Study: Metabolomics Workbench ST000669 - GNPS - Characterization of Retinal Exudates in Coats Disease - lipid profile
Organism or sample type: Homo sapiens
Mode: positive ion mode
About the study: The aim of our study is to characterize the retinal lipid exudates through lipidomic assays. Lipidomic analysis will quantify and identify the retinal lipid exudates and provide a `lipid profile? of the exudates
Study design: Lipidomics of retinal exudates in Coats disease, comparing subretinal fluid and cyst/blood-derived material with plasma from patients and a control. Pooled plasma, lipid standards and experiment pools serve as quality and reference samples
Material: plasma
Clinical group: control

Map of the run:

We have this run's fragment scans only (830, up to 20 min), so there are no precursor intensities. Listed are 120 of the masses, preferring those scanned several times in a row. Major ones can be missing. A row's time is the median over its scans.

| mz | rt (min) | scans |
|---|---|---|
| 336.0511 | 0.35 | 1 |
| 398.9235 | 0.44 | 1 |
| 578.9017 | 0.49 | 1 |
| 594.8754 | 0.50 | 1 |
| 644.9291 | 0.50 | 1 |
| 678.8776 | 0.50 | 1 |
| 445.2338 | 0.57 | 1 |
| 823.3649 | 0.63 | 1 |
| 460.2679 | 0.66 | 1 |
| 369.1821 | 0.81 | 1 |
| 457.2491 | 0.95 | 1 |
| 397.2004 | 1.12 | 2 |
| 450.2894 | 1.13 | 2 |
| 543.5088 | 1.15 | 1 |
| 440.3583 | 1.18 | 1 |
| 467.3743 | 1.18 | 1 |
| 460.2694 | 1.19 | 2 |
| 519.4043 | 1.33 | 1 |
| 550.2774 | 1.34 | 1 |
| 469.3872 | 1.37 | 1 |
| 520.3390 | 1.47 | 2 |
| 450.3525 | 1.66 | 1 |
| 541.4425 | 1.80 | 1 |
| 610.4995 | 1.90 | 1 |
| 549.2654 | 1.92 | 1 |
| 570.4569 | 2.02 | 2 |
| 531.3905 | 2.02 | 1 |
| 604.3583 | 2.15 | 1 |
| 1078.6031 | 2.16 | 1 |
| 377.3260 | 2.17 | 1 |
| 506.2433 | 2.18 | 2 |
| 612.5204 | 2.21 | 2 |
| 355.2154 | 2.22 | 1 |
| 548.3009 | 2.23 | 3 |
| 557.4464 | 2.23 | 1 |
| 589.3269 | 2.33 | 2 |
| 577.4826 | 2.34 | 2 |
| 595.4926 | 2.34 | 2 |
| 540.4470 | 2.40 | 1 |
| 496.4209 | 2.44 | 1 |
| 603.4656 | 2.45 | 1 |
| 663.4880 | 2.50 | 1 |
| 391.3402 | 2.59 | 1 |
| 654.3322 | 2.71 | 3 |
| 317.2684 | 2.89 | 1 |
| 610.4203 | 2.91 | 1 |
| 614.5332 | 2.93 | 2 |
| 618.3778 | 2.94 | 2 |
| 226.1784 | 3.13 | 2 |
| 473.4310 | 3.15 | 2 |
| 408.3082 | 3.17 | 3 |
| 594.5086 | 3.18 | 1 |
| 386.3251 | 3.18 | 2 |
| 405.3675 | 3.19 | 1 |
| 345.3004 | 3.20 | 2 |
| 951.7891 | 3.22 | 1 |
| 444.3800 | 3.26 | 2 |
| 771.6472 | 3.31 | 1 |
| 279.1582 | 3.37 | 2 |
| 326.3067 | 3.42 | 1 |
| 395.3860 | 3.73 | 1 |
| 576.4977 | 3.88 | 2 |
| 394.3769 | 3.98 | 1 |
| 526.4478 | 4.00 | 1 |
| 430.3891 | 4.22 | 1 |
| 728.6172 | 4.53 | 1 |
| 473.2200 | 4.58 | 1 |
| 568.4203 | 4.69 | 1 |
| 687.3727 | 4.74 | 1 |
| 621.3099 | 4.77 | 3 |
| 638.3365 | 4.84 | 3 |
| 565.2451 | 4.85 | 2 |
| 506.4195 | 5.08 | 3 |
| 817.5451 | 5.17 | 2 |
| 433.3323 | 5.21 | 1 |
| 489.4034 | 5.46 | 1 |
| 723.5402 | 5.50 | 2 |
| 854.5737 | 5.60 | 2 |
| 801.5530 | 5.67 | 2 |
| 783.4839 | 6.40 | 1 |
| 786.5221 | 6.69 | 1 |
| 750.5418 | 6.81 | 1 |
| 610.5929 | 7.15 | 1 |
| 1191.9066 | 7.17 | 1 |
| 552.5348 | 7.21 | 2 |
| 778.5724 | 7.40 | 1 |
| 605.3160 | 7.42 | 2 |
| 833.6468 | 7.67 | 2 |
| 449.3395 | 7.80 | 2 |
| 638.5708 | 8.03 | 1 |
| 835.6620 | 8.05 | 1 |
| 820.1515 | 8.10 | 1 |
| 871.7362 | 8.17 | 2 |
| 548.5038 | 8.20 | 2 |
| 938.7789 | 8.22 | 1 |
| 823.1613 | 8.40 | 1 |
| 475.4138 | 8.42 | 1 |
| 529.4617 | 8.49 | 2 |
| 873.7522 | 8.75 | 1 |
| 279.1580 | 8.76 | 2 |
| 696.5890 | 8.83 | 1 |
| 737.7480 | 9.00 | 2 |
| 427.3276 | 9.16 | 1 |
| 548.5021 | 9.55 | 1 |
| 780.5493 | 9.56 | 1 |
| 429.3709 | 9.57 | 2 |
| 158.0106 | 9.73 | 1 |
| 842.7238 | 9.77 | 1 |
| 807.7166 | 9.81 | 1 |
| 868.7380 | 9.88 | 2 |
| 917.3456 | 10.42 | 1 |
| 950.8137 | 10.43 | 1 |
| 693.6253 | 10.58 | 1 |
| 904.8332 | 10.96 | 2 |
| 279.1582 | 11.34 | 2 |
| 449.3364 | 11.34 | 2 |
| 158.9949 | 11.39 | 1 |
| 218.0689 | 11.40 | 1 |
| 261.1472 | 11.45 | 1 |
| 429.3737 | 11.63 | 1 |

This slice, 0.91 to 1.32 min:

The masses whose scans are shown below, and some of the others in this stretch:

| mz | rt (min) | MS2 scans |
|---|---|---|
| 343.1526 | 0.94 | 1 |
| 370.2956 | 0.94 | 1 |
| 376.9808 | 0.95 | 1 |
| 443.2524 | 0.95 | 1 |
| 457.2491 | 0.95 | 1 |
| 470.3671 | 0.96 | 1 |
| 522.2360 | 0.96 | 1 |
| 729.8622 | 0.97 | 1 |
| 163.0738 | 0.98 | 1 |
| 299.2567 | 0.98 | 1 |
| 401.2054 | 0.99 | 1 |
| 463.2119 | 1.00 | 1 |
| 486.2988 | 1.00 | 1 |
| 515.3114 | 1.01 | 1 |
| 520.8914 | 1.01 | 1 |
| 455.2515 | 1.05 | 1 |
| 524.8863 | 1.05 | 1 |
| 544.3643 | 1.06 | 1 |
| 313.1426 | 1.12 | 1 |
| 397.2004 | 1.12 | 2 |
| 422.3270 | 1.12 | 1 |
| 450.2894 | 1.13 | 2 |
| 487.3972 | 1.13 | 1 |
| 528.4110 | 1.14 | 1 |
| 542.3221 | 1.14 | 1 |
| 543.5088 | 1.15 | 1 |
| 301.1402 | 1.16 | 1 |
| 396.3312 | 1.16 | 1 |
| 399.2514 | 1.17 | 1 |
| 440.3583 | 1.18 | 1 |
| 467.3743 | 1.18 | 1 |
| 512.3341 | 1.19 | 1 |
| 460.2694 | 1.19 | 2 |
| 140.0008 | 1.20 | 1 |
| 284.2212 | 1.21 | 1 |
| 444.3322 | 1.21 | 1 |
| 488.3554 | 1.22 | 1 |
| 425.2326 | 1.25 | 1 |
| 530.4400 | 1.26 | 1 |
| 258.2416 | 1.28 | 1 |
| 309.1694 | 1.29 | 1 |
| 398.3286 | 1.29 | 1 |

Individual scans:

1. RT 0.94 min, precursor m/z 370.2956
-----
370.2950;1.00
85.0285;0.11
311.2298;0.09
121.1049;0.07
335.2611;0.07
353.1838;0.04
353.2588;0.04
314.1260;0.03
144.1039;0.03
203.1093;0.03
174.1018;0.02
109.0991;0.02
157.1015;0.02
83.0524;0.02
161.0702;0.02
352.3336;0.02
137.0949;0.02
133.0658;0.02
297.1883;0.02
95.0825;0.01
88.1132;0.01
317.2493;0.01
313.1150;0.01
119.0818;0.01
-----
Ion formula probably C21H40NO4+.

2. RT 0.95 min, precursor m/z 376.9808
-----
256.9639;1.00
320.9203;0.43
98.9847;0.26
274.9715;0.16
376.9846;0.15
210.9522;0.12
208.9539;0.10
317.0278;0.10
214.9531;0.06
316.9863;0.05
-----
Likely inorganic or metal-containing ion.

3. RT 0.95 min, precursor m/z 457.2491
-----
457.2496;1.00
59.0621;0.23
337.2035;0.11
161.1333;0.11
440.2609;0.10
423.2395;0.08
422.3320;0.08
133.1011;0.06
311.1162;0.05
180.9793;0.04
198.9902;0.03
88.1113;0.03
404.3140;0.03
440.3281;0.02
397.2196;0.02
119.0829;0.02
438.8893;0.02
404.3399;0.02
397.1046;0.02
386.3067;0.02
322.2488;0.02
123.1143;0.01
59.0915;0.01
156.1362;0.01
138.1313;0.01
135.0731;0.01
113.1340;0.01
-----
By mass alone: 161.1333 C12H17+, 133.1011 C10H13+, 88.1113 C5H14N+. No confident formula. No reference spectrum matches.

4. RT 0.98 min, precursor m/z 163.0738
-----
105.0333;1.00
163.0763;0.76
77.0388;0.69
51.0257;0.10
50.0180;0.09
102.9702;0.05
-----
Ion formula C10H11O2+; adduct and structure open.
Peak assignments:
m/z 77.0388 C6H5+ (C4H6O2 lost)
m/z 105.0333 C7H5O+ (C3H6O lost)
m/z 163.0763 C10H11O2+ precursor
Structure candidates, most likely first:
Allyl benzoate, C=CCOC(=O)c1ccccc1 as [M+H]+ 0.28
Benzoylacetone, CC(=O)CC(=O)c1ccccc1 as [M+H]+ 0.07
cyclopropyl benzoate, O=C(OC1CC1)c1ccccc1 as [M+H]+ 0.04
3-hydroxypropyl benzoate, O=C(OCCCO)c1ccccc1 as [M+H-H2O]+ 0.03
2-hydroxypropyl benzoate, CC(O)COC(=O)c1ccccc1 as [M+H-H2O]+ 0.03
something else 0.55

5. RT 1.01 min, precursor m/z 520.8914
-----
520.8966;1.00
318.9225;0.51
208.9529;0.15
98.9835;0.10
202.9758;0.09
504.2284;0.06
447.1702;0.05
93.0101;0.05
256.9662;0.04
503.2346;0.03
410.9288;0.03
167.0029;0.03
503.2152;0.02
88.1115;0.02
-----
Likely inorganic or metal-containing ion.

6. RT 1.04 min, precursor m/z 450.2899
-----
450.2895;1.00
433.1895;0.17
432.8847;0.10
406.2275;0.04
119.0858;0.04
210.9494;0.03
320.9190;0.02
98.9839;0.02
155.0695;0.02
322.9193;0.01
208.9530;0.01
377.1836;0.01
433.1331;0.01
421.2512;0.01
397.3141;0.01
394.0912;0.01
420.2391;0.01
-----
Ion formula probably C31H36N3+.

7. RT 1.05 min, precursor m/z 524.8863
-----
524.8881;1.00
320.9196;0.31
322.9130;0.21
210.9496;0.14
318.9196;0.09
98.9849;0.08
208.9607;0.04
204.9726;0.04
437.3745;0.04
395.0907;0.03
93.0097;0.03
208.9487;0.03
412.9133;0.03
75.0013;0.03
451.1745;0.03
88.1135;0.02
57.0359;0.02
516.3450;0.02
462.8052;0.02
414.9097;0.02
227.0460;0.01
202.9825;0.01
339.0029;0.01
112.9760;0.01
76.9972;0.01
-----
Likely inorganic or metal-containing ion.

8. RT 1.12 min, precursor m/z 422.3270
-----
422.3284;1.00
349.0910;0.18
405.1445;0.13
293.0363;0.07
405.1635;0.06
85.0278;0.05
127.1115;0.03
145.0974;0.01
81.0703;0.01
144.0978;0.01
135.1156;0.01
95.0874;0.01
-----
By mass alone: 85.0278 C4H5O2+, 81.0703 C6H9+. No confident formula. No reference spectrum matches.

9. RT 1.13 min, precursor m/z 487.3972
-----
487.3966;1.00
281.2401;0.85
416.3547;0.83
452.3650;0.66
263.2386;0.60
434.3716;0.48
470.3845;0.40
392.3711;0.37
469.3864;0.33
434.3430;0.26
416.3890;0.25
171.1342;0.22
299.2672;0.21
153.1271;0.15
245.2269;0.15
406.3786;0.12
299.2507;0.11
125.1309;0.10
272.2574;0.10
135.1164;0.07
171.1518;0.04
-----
Mass differences fit H2O to 469.3864. By mass alone: 135.1164 C10H15+. No confident formula. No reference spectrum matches.

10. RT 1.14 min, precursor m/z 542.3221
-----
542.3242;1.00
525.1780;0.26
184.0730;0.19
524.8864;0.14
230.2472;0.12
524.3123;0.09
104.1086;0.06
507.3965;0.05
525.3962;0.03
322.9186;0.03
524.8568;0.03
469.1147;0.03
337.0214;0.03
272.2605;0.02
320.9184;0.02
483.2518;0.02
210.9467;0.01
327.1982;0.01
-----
Ion formula C28H49NO7P+; adduct and structure open. A better scan would help confirm this.

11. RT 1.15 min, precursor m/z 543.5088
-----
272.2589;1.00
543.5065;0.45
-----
Ion formula probably C32H67N2O4+.
Peak assignments:
m/z 272.2589 C16H34NO2+
m/z 543.5065 C32H67N2O4+ precursor

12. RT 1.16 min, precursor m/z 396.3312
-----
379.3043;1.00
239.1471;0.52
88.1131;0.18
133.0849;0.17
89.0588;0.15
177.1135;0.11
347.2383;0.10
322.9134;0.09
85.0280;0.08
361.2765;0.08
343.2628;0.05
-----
Mass differences fit NH3 to 379.3043. By mass alone: 89.0588 C4H9O2+, 88.1131 C5H14N+, 85.0280 C4H5O2+. Possible markers: 89.0588 (polyethylene glycol unit). No confident formula. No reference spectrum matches.

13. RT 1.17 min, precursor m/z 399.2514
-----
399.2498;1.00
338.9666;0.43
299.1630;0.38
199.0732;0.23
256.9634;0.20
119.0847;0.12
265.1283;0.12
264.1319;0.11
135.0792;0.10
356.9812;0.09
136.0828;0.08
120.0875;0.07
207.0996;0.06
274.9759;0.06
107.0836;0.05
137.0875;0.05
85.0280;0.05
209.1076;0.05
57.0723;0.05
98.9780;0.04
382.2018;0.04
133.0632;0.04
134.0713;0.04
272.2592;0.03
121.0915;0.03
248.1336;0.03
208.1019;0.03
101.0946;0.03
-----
Ion formula probably C18H40O7P+.

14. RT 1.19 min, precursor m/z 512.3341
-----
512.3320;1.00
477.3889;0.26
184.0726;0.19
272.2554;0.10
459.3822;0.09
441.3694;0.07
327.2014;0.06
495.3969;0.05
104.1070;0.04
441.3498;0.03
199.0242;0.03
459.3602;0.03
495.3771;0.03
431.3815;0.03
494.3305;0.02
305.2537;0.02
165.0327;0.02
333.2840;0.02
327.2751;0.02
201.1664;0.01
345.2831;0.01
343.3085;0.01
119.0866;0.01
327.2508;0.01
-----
Ion formula C24H51NO8P+; adduct and structure open.

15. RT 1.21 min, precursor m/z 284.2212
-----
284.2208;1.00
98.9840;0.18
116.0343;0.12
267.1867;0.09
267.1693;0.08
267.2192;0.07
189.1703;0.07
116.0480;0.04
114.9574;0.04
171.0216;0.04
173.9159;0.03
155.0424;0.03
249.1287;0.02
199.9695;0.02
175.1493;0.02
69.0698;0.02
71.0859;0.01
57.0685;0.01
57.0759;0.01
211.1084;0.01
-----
By mass alone: 116.0343 C4H6NO3+, 71.0859 C5H11+, 69.0698 C5H9+. No confident formula. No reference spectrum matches.

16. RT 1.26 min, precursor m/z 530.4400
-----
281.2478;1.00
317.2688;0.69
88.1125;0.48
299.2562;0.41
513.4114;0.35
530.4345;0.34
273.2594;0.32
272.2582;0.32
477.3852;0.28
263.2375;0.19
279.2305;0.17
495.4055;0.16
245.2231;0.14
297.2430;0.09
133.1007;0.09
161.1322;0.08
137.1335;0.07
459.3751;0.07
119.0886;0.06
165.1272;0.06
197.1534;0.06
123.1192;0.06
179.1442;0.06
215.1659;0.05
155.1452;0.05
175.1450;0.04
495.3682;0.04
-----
Ion formula C30H60NO6+; adduct and structure open.
Peak assignments:
m/z 133.1007 C10H13+
m/z 161.1322 C12H17+
m/z 165.1272 C11H17O+
m/z 197.1534 C12H21O2+
m/z 263.2375 C18H31O+
m/z 272.2582 C16H34NO2+
m/z 279.2305 C18H31O2+
m/z 281.2478 C18H33O2+
m/z 297.2430 C18H33O3+
m/z 299.2562 C18H35O3+
m/z 317.2688 C18H37O4+
m/z 495.4055 C30H55O5+ (H2O + NH3 lost)
m/z 513.4114 C30H57O6+ (NH3 lost)

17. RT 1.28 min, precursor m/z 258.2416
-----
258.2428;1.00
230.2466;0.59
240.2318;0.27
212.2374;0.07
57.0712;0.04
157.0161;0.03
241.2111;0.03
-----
Ion formula probably C15H32NO2+.
Peak assignments:
m/z 212.2374 C14H30N+ (CH2O2 lost)
m/z 230.2466 C14H32NO+ (CO lost)
m/z 240.2318 C15H30NO+ (H2O lost)
m/z 258.2428 C15H32NO2+ precursor

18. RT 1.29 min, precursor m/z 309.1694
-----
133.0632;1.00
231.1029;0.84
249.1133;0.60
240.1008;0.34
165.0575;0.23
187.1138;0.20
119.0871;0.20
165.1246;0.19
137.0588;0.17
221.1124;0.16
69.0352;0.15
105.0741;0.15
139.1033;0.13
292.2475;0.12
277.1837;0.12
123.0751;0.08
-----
Ion formula probably C17H25O5+. A better scan would help confirm this.

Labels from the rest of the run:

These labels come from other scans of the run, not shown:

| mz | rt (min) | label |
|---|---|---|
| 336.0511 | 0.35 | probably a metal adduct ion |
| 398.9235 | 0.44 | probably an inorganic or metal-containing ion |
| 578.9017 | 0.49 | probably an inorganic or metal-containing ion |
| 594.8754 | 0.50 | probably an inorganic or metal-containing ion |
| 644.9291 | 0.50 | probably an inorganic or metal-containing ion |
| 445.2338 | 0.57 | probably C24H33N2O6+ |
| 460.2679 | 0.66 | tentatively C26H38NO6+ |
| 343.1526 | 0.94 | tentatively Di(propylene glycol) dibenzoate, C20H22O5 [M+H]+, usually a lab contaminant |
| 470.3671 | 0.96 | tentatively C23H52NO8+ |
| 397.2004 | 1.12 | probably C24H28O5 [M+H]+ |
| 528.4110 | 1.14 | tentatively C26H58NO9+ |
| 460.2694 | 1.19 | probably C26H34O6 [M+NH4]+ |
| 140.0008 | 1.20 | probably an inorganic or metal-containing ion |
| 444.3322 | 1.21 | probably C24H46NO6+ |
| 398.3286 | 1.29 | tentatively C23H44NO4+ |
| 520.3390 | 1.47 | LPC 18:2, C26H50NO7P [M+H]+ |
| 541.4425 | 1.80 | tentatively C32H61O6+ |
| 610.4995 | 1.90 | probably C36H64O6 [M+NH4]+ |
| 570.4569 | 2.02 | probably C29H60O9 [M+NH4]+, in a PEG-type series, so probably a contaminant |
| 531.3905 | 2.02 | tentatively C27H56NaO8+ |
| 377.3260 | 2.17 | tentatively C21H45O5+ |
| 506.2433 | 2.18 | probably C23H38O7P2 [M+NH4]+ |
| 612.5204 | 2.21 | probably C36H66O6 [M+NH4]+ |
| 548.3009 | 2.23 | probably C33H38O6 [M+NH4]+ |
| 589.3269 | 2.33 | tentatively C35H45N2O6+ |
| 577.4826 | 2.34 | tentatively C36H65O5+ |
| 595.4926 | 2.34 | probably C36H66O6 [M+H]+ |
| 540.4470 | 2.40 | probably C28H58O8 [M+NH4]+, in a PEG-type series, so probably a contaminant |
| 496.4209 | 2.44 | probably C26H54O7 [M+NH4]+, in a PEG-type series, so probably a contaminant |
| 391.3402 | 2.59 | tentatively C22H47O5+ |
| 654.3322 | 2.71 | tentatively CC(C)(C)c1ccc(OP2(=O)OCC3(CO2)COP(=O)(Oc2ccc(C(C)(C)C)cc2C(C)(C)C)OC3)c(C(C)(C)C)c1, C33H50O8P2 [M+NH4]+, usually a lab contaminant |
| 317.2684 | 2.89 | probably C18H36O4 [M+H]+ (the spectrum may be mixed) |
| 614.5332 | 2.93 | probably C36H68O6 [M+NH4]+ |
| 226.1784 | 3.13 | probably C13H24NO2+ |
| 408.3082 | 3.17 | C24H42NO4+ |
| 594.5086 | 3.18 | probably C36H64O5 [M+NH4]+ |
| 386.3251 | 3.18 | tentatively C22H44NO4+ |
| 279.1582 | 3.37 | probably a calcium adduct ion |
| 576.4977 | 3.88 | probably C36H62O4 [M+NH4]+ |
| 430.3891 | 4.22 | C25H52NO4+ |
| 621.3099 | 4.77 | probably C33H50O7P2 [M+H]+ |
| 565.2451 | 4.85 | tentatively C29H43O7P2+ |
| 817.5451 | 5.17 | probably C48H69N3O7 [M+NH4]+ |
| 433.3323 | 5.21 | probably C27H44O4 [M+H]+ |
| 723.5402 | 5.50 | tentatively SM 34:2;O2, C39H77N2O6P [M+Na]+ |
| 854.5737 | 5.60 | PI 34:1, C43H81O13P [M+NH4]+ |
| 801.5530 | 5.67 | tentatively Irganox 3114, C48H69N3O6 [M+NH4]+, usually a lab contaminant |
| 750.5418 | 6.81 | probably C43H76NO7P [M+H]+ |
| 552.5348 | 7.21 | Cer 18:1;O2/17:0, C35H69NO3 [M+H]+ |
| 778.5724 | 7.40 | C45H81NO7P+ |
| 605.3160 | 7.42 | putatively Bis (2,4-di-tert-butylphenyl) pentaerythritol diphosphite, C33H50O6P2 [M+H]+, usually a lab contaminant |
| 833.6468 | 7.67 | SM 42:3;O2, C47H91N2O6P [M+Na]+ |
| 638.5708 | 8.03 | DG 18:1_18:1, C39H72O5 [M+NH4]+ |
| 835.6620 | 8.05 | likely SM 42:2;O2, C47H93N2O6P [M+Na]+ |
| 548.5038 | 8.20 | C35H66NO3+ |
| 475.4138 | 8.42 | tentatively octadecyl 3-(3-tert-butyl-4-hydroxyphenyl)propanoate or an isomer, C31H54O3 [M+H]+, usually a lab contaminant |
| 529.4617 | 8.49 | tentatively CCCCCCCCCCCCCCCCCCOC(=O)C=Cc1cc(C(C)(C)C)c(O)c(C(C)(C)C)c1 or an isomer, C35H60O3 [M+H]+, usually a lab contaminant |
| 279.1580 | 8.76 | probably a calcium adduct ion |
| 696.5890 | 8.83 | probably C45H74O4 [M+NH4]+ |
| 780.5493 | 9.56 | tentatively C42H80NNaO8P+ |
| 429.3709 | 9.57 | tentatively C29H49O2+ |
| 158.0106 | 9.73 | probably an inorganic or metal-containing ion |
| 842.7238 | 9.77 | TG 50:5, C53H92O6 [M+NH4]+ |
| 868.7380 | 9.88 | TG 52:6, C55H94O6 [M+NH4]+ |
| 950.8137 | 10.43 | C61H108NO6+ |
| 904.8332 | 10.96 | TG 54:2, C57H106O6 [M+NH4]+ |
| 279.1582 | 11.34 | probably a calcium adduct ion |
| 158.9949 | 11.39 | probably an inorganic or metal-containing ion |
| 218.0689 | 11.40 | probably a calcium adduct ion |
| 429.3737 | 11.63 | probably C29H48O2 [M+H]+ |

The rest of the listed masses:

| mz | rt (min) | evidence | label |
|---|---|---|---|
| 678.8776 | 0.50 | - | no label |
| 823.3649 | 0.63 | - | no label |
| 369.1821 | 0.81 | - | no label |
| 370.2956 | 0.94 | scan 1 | tentatively C21H40NO4+ |
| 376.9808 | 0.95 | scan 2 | probably an inorganic or metal-containing ion |
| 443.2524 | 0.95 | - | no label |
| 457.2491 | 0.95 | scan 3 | no label |
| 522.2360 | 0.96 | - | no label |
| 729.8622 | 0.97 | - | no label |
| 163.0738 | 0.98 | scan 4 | C10H11O2+ |
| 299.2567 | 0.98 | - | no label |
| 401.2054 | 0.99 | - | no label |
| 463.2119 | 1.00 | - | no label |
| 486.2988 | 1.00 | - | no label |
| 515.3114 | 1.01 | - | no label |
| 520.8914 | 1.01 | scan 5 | probably an inorganic or metal-containing ion |
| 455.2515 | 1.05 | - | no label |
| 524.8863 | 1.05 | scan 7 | probably an inorganic or metal-containing ion |
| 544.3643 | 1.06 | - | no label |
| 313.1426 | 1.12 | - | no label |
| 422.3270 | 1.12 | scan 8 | no label |
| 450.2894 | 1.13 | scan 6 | tentatively C31H36N3+ |
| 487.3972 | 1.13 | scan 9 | no label |
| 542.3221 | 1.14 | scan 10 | probably C28H49NO7P+ |
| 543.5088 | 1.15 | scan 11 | tentatively C32H67N2O4+ |
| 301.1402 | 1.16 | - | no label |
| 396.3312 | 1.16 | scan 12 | no label |
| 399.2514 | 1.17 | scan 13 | tentatively C18H40O7P+ |
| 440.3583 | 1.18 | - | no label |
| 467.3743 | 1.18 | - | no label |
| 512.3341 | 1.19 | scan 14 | probably C24H51NO8P+ |
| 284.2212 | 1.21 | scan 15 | no label |
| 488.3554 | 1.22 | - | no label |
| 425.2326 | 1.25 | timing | probably [M+H-H2O]+ of the molecule that gives 460.2694 (C26H34O6) |
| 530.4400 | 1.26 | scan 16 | C30H60NO6+ |
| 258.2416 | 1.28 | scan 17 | tentatively C15H32NO2+ |
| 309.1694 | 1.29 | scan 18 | tentatively C17H25O5+ |
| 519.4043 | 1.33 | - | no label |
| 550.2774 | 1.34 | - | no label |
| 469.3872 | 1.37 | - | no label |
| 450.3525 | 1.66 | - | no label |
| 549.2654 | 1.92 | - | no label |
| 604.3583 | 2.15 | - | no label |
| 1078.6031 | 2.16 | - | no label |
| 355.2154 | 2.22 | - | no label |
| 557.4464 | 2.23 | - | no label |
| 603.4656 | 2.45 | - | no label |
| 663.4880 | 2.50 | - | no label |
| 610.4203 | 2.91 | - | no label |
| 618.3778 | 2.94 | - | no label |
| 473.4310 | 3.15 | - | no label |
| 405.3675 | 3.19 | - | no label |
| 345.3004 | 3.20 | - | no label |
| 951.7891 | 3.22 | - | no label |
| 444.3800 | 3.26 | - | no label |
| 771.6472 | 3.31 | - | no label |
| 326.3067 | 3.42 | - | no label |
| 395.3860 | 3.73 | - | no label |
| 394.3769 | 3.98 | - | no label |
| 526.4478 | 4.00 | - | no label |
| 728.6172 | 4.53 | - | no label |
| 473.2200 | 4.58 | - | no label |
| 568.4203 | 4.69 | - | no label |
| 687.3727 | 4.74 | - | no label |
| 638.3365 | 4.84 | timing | probably [M+NH4]+ of the molecule that gives 621.3099 (C33H50O7P2) |
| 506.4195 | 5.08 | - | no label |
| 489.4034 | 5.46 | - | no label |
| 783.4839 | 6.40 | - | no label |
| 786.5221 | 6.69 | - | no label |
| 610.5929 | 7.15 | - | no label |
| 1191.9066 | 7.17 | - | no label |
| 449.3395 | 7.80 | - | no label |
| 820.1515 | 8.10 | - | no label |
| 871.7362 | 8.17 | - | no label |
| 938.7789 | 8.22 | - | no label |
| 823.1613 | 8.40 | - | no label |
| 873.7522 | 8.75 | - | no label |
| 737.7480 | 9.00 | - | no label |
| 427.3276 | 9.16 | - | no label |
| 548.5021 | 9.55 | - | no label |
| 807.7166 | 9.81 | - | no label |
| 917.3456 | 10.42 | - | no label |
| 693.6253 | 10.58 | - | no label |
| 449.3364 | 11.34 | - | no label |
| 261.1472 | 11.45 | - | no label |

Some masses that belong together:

- At 1.19 min, 2 masses probably come from one molecule, C26H34O6: 460.2694 [M+NH4]+ and 425.2326 [M+H-H2O]+.
- At 4.77 min, 2 masses probably come from one molecule, C33H50O7P2: 621.3099 [M+H]+ and 638.3365 [M+NH4]+.